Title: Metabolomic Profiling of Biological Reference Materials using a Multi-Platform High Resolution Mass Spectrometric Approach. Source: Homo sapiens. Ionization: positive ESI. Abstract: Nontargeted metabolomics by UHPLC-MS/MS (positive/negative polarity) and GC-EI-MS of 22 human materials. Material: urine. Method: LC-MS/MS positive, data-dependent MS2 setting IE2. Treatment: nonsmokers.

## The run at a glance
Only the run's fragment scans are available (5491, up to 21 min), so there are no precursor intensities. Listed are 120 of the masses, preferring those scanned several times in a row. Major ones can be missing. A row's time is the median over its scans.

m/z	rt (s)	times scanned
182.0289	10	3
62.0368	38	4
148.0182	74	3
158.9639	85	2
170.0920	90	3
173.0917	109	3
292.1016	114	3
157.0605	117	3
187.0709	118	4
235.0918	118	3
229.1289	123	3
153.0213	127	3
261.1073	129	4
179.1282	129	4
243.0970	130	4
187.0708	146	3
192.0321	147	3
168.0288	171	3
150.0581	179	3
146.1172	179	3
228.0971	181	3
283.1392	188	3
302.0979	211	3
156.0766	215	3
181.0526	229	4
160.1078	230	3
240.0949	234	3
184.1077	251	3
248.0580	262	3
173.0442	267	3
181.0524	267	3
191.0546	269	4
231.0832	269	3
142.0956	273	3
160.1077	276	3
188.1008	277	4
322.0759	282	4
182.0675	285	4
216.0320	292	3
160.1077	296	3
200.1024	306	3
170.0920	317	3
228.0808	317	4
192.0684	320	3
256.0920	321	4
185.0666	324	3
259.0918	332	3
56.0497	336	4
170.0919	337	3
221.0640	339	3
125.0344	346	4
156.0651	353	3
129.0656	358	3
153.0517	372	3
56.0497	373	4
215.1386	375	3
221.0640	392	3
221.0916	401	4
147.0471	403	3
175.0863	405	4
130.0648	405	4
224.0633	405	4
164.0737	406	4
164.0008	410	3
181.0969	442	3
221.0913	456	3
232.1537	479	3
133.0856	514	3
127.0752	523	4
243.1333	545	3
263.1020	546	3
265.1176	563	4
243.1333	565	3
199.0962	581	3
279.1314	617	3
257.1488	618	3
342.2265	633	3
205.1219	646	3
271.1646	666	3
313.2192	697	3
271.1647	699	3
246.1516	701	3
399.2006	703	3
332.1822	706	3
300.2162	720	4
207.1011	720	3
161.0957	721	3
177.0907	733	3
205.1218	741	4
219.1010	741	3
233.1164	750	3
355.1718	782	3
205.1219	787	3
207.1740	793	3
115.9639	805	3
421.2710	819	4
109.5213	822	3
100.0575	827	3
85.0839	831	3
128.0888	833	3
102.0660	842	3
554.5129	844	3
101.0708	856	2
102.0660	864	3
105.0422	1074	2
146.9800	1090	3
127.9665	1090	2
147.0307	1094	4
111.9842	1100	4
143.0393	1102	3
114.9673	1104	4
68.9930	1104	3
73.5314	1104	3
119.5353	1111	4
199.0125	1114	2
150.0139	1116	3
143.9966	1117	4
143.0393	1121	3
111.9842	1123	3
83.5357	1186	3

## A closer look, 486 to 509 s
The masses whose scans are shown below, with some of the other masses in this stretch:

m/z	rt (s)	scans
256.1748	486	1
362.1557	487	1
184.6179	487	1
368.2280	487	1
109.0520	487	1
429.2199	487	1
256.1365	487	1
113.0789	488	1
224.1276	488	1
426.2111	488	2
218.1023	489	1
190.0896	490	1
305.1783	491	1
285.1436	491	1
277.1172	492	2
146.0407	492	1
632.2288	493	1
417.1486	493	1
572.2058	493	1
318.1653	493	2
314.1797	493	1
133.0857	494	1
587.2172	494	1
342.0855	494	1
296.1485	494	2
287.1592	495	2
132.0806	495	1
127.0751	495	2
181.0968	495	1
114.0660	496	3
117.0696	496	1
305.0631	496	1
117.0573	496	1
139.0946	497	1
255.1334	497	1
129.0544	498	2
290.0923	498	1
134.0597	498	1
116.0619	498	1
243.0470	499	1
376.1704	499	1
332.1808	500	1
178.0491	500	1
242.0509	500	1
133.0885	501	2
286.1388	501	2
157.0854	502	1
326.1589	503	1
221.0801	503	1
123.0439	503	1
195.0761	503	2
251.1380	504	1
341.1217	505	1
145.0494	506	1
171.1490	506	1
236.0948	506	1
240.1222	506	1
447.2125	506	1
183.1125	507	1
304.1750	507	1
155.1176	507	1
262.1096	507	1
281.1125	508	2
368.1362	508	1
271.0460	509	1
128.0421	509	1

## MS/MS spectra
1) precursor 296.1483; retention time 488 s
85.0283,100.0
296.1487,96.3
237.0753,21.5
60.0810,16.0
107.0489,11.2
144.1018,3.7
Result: Composition C15H22NO5+; not identified further. Estimated probability 1.00. Likely class: Fatty Acyls.
Peaks: m/z 60.0810 C3H10N+; m/z 85.0283 C4H5O2+; m/z 107.0489 C7H7O+; m/z 237.0753 C12H13O5+; m/z 296.1487 precursor

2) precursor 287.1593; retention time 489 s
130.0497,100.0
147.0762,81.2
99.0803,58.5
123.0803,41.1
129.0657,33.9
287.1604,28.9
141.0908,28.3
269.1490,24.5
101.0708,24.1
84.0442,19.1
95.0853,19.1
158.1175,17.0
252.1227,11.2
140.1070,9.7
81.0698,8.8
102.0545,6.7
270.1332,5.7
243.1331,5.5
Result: Ion C13H23N2O5+, likely [M+H]+ of C13H22N2O5; structure open. Estimated probability 0.81. Likely class: Carboxylic acids and derivatives.
Peaks: m/z 81.0698 C6H9+; m/z 84.0442 C4H6NO+; m/z 95.0853 C7H11+; m/z 99.0803 C6H11O+; m/z 101.0708 C4H9N2O+; m/z 102.0545 C4H8NO2+; m/z 123.0803 C8H11O+; m/z 129.0657 C5H9N2O2+; m/z 130.0497 C5H8NO3+; m/z 140.1070 C8H14NO+; m/z 141.0908 C8H13O2+; m/z 147.0762 C5H11N2O3+; m/z 158.1175 C8H16NO2+; m/z 243.1331 C11H19N2O4+; m/z 252.1227 C13H18NO4+; m/z 269.1490 C13H21N2O4+; m/z 270.1332 C13H20NO5+; m/z 287.1604 precursor

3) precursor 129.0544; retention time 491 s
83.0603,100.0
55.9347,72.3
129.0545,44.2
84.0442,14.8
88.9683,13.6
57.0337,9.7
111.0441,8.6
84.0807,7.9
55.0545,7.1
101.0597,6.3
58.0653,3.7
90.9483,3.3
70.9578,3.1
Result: Best ion formula, uncertain: C6H9O3+. This scan alone may not settle the call. Some main peaks are unassigned, so the spectrum may be mixed.

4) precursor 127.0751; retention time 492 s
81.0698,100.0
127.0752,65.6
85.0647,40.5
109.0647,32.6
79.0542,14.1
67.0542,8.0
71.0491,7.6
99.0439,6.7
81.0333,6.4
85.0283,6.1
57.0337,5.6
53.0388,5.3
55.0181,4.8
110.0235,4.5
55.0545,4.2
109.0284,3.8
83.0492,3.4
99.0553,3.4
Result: Composition C7H11O2+; not identified further. Estimated probability 1.00.
Peaks: m/z 53.0388 C4H5+; m/z 55.0181 C3H3O+; m/z 55.0545 C4H7+; m/z 57.0337 C3H5O+; m/z 67.0542 C5H7+; m/z 71.0491 C4H7O+; m/z 79.0542 C6H7+; m/z 81.0333 C5H5O+; m/z 81.0698 C6H9+; m/z 85.0283 C4H5O2+; m/z 85.0647 C5H9O+; m/z 99.0439 C5H7O2+; m/z 109.0647 C7H9O+; m/z 127.0752 precursor

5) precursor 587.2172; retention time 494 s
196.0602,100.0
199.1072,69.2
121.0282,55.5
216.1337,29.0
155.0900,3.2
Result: Best ion formula, uncertain: C31H34F3N2O4S+. Estimated probability 0.63.
Peaks: m/z 121.0282 C7H5O2+
Candidates for C31H33F3N2O4S [M+H]+, with the chance of each: O=C(CC(CS(=O)(=O)c1cccc(C(F)(F)F)c1)c1ccccc1)NC1CCOc2cc(C3CCCCN3)ccc21 0.42; other 0.58

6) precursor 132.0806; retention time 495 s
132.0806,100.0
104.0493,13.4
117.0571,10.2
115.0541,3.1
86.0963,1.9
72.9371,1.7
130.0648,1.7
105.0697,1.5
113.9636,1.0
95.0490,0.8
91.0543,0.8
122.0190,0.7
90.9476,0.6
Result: Composition C9H10N+; not identified further. Estimated probability 1.00.
Peaks: m/z 91.0543 C7H7+; m/z 104.0493 C7H6N+; m/z 105.0697 C8H9+; m/z 115.0541 C9H7+; m/z 117.0571 C8H7N+•; m/z 132.0806 precursor

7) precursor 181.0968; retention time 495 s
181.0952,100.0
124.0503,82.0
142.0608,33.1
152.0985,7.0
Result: Best ion formula, uncertain: C9H13N2O2+.

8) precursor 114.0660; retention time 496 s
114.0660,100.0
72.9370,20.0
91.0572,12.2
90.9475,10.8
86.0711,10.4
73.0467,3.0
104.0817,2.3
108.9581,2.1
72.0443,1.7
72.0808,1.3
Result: Best ion formula, uncertain: C4H8N3O+. The call may need more than this one scan.

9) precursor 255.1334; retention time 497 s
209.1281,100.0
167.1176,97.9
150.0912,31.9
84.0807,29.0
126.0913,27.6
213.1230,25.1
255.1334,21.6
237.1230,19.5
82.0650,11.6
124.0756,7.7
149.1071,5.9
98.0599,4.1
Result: Ion C12H19N2O4+, likely [M+H]+ of C12H18N2O4; structure open. Estimated probability 0.87. Likely class: Carboxylic acids and derivatives.
Peaks: m/z 82.0650 C5H8N+; m/z 84.0807 C5H10N+; m/z 98.0599 C5H8NO+; m/z 124.0756 C7H10NO+; m/z 126.0913 C7H12NO+; m/z 149.1071 C9H13N2+; m/z 150.0912 C9H12NO+; m/z 167.1176 C9H15N2O+; m/z 209.1281 C11H17N2O2+; m/z 213.1230 C10H17N2O3+; m/z 237.1230 C12H17N2O3+; m/z 255.1334 precursor
Candidates for C12H18N2O4 [M+H]+, with the chance of each: 2-acetamido-6-(5-oxo-2H-pyrrol-1-yl)hexanoic acid, CC(=O)NC(CCCCN1CC=CC1=O)C(=O)O 0.31; CC#CC(=O)NCCCCC(NC(C)=O)C(=O)O (in silico) 0.03; other 0.66

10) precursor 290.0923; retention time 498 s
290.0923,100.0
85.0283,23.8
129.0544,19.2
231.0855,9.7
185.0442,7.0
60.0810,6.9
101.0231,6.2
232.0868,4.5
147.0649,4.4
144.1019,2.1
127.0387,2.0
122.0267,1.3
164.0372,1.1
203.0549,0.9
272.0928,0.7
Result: Low-mass fragments fit 85.0283 C4H5O2+, 60.0810 C3H10N+. No confident formula. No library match.

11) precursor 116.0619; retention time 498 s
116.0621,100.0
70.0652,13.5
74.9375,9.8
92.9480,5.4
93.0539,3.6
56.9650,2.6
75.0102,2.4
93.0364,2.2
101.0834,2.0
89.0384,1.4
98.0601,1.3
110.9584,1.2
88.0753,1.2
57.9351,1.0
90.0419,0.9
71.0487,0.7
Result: Low-mass fragments fit 89.0384 C7H5+. No confident formula. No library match.

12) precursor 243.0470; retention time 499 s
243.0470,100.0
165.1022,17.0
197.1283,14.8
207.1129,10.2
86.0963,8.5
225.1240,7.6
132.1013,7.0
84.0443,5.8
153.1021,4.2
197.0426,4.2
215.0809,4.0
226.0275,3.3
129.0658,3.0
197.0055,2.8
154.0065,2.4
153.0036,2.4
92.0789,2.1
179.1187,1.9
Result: Mass differences fit CH2O2 to 197.0426, C2H6O to 197.0055. Low-mass fragments fit 84.0443 C4H6NO+. No confident formula. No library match.

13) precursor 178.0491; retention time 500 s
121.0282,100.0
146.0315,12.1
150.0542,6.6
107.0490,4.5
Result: Composition C9H8NO3+; not identified further. Estimated probability 0.99.
Peaks: m/z 107.0490 C7H7O+; m/z 121.0282 C7H5O2+; m/z 150.0542 C8H8NO2+

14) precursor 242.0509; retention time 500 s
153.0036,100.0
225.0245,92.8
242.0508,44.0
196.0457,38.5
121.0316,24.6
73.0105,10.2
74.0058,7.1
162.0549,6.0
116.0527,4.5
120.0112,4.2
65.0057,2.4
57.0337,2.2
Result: Ion C7H16NO4S2+, likely [M+H]+ of C7H15NO4S2; structure open. Estimated probability 1.00. Likely class: Carboxylic acids and derivatives.
Peaks: m/z 73.0105 C3H5S+; m/z 74.0058 C2H4NS+; m/z 116.0527 C5H10NS+; m/z 120.0112 C3H6NO2S+; m/z 121.0316 C4H9O2S+; m/z 153.0036 C4H9O2S2+; m/z 196.0457 C6H14NO2S2+; m/z 225.0245 C7H13O4S2+; m/z 242.0508 precursor
Candidates for C7H15NO4S2 [M+H]+, with the chance of each: 2-amino-3-(3-methylsulfonylpropylsulfanyl)propanoic acid, CS(=O)(=O)CCCSCC(N)C(=O)O (in silico) 0.13; other 0.87

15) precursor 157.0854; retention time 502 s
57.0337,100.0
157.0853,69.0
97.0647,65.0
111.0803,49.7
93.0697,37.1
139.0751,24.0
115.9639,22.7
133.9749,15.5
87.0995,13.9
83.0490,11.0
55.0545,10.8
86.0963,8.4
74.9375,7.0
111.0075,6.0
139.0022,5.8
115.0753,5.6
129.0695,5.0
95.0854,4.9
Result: Composition C8H13O3+; not identified further. Estimated probability 1.00.
Peaks: m/z 55.0545 C4H7+; m/z 57.0337 C3H5O+; m/z 83.0490 C5H7O+; m/z 93.0697 C7H9+; m/z 95.0854 C7H11+; m/z 97.0647 C6H9O+; m/z 111.0803 C7H11O+; m/z 115.0753 C6H11O2+; m/z 139.0751 C8H11O2+; m/z 157.0853 precursor

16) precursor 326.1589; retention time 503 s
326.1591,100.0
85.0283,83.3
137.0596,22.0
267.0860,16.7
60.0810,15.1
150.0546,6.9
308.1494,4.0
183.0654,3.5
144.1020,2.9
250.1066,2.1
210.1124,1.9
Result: Ion C16H24NO6+, likely [M+H]+ of C16H23NO6; structure open. Estimated probability 0.95.
Peaks: m/z 60.0810 C3H10N+; m/z 85.0283 C4H5O2+; m/z 137.0596 C8H9O2+; m/z 150.0546 C8H8NO2+; m/z 183.0654 C9H11O4+; m/z 267.0860 C13H15O6+; m/z 308.1494 C16H22NO5+; m/z 326.1591 precursor
Candidates for C16H23NO6 [M+H]+, with the chance of each: COc1cc(CC(=O)OC(CC(=O)[O-])C[N+](C)(C)C)ccc1O (in silico) 0.15; other 0.85

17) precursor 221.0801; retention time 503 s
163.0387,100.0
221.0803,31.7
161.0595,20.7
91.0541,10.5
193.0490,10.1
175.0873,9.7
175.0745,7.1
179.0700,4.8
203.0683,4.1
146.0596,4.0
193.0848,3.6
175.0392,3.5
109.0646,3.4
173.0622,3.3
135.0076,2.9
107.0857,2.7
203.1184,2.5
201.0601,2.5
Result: Composition C12H13O4+; not identified further. Estimated probability 1.00.
Peaks: m/z 91.0541 C7H7+; m/z 161.0595 C10H9O2+; m/z 163.0387 C9H7O3+; m/z 175.0745 C11H11O2+; m/z 179.0700 C10H11O3+; m/z 193.0490 C10H9O4+; m/z 221.0803 precursor

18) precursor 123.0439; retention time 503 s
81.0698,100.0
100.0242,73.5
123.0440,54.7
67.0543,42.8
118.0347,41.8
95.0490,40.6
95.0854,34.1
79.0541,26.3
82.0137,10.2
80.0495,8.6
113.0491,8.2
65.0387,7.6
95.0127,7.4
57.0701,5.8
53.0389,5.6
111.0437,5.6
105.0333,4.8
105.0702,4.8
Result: Ion C7H7O2+, likely [M+H]+ of C7H6O2; structure open.

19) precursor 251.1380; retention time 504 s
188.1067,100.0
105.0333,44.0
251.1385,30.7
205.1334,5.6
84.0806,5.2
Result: [M+H]+ of C13H18N2O3, probably 2-amino-6-(phenylformamido)hexanoic acid, NC(CCCCNC(=O)c1ccccc1)C(=O)O. Estimated probability 0.75. Likely class: Carboxylic acids and derivatives.
Peaks: m/z 84.0806 C5H10N+; m/z 105.0333 C7H5O+ benzoyl; m/z 188.1067 C12H14NO+; m/z 205.1334 C12H17N2O+; m/z 251.1385 precursor
Candidates for C13H18N2O3 [M+H]+, with the chance of each: 2-amino-6-(phenylformamido)hexanoic acid, NC(CCCCNC(=O)c1ccccc1)C(=O)O 0.75; other 0.25

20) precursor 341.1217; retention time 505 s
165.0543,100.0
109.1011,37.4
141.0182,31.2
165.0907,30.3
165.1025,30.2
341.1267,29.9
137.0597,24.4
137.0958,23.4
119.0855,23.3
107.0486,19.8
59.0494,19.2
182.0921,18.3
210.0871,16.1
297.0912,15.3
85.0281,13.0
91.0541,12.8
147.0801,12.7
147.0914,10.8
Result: Mass differences fit C6H8O6 to 165.0907. Low-mass fragments fit 165.1025 C9H13N2O+, 147.0914 C9H11N2+, 141.0182 C6H5O4+, 137.0958 C9H13O+, 137.0597 C8H9O2+, 119.0855 C9H11+, 109.1011 C8H13+, 107.0486 C7H7O+, 91.0541 C7H7+, 85.0281 C4H5O2+, 59.0494 C3H7O+. No confident formula. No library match.

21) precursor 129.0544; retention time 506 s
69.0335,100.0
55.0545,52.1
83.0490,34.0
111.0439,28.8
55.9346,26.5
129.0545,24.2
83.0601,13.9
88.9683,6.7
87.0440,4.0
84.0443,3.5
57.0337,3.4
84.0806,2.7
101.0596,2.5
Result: Composition C6H9O3+; not identified further. Estimated probability 1.00.
Peaks: m/z 55.0545 C4H7+; m/z 69.0335 C4H5O+; m/z 83.0490 C5H7O+; m/z 111.0439 C6H7O2+; m/z 129.0545 precursor

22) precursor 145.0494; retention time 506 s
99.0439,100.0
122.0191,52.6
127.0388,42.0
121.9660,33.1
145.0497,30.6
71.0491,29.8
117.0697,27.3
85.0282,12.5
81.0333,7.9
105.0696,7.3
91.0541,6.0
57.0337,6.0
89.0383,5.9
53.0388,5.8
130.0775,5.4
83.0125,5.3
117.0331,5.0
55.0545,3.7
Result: Composition C6H9O4+; not identified further. Estimated probability 1.00.
Peaks: m/z 53.0388 C4H5+; m/z 57.0337 C3H5O+; m/z 71.0491 C4H7O+; m/z 81.0333 C5H5O+; m/z 83.0125 C4H3O2+; m/z 85.0282 C4H5O2+; m/z 99.0439 C5H7O2+; m/z 127.0388 C6H7O3+; m/z 145.0497 precursor

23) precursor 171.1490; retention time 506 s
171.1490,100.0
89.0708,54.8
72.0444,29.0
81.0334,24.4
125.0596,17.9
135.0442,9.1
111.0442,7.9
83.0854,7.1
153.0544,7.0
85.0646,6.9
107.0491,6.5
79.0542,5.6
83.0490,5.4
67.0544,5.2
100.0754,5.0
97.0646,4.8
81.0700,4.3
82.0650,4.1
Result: Ion C9H19N2O+, likely [M+H]+ of C9H18N2O; structure open. Estimated probability 0.89.
Peaks: m/z 67.0544 C5H7+; m/z 72.0444 C3H6NO+; m/z 79.0542 C6H7+; m/z 81.0334 C5H5O+; m/z 81.0700 C6H9+; m/z 82.0650 C5H8N+; m/z 83.0490 C5H7O+; m/z 83.0854 C6H11+; m/z 85.0646 C5H9O+; m/z 89.0708 C3H9N2O+; m/z 97.0646 C6H9O+; m/z 100.0754 C5H10NO+; m/z 171.1490 precursor
Candidates for C9H18N2O [M+H]+, with the chance of each: 3-Cyclohexyl-1,1-dimethylurea, CN(C)C(=O)NC1CCCCC1 0.22; other 0.78

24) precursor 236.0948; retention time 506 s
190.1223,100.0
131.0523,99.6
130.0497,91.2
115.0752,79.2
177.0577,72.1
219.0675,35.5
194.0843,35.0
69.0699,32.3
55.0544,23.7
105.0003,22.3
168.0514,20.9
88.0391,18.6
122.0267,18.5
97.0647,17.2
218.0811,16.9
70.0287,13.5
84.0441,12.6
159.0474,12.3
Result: Ion C9H18NO4S+, likely [M+H]+ of C9H17NO4S; structure open. Estimated probability 0.95. Likely class: Carboxylic acids and derivatives.
Peaks: m/z 55.0544 C4H7+; m/z 69.0699 C5H9+; m/z 70.0287 C3H4NO+; m/z 84.0441 C4H6NO+; m/z 88.0391 C3H6NO2+; m/z 97.0647 C6H9O+; m/z 105.0003 C3H5O2S+; m/z 115.0752 C6H11O2+; m/z 122.0267 C3H8NO2S+; m/z 130.0497 C5H8NO3+; m/z 131.0523 C6H11OS+; m/z 159.0474 C7H11O2S+; m/z 177.0577 C7H13O3S+; m/z 194.0843 C7H16NO3S+; m/z 219.0675 C9H15O4S+
Candidates for C9H17NO4S [M+H]+, with the chance of each: 2-acetamido-3-(4-hydroxybutan-2-ylsulfanyl)propanoic acid, CC(=O)NC(CSC(C)CCO)C(=O)O 0.12; CC(=O)NC(CSCC(C)CO)C(=O)O 0.05; other 0.83

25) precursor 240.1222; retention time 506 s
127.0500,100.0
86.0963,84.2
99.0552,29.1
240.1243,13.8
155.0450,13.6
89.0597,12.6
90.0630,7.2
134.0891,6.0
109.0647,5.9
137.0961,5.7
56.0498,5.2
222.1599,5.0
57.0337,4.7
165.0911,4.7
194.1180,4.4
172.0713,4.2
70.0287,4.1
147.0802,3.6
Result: Composition C12H18NO4+; not identified further. This scan alone may not settle the call. Some main peaks are unassigned, so the spectrum may be mixed.

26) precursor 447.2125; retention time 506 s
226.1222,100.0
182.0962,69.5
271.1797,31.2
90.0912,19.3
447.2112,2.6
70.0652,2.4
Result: Best ion formula, uncertain: C23H31N2O7+. Estimated probability 0.66.
Peaks: m/z 90.0912 C4H12NO+; m/z 182.0962 C13H12N+; m/z 226.1222 C15H16NO+; m/z 271.1797 C17H23N2O+; m/z 447.2112 precursor
Candidates for C23H30N2O7 [M]+, with the chance of each: CC(OCC[N+](C)(C)C1OC(C(=O)[O-])C(O)C(O)C1O)(c1ccccc1)c1ccccn1 0.22; other 0.78

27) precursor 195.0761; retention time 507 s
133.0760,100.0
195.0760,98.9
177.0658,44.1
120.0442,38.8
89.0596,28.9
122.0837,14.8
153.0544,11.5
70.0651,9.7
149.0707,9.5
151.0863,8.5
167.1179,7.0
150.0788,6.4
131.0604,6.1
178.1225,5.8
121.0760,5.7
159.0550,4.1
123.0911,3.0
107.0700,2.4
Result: Composition C9H11N2O3+; not identified further. Estimated probability 0.99.
Peaks: m/z 70.0651 C4H8N+; m/z 120.0442 C7H6NO+; m/z 121.0760 C7H9N2+; m/z 122.0837 C7H10N2+•; m/z 131.0604 C8H7N2+; m/z 133.0760 C8H9N2+; m/z 149.0707 C8H9N2O+; m/z 151.0863 C8H11N2O+; m/z 153.0544 C8H9O3+; m/z 159.0550 C9H7N2O+; m/z 177.0658 C9H9N2O2+; m/z 195.0760 precursor

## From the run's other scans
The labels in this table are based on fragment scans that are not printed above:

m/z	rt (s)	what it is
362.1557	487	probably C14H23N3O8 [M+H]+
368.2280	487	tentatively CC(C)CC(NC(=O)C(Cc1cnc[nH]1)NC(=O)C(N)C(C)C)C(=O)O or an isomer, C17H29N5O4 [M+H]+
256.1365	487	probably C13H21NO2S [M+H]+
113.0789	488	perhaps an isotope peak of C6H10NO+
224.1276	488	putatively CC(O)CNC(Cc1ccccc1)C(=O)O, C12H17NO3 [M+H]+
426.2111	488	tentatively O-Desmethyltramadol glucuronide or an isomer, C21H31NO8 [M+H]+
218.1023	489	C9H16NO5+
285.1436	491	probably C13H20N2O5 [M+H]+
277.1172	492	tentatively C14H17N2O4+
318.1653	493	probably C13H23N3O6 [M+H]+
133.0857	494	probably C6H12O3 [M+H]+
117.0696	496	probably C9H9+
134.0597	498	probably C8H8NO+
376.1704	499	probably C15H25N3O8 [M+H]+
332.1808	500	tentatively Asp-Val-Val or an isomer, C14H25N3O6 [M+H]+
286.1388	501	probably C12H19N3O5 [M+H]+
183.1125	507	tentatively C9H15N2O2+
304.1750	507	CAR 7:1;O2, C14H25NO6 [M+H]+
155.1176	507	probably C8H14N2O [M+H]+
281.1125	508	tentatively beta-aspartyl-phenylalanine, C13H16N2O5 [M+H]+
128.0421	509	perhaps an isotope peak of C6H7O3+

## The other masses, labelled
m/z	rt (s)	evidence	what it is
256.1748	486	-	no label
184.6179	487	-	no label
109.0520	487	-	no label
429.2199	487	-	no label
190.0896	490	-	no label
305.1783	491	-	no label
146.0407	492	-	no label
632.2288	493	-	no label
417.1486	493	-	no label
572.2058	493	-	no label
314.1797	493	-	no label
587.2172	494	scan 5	tentatively C31H34F3N2O4S+
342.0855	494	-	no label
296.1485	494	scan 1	C15H22NO5+
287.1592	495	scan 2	probably C13H22N2O5 [M+H]+
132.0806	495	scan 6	C9H10N+
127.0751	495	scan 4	C7H11O2+
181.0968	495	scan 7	tentatively C9H13N2O2+
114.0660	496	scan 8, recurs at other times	tentatively C4H8N3O+ (perhaps background, or a peak's tail)
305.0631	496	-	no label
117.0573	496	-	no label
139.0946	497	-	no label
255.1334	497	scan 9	probably C12H18N2O4 [M+H]+
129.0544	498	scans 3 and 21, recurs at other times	tentatively C6H9O3+ (the spectrum may be mixed) (perhaps background, or a peak's tail)
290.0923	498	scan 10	no label
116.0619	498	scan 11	no label
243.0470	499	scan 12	no label
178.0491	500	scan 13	C9H8NO3+
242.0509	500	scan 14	probably C7H15NO4S2 [M+H]+
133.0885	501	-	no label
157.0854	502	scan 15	C8H13O3+
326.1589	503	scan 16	probably C16H23NO6 [M+H]+
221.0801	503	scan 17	C12H13O4+
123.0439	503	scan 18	probably C7H6O2 [M+H]+
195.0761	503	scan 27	C9H11N2O3+
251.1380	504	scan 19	likely 2-amino-6-(phenylformamido)hexanoic acid, C13H18N2O3 [M+H]+
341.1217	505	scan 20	no label
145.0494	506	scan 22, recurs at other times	C6H9O4+ (perhaps background, or a peak's tail)
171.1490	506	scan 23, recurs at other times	probably C9H18N2O [M+H]+ (perhaps background, or a peak's tail)
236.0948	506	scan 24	probably C9H17NO4S [M+H]+
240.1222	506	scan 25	probably C12H18NO4+ (the spectrum may be mixed)
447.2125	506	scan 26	tentatively C23H31N2O7+
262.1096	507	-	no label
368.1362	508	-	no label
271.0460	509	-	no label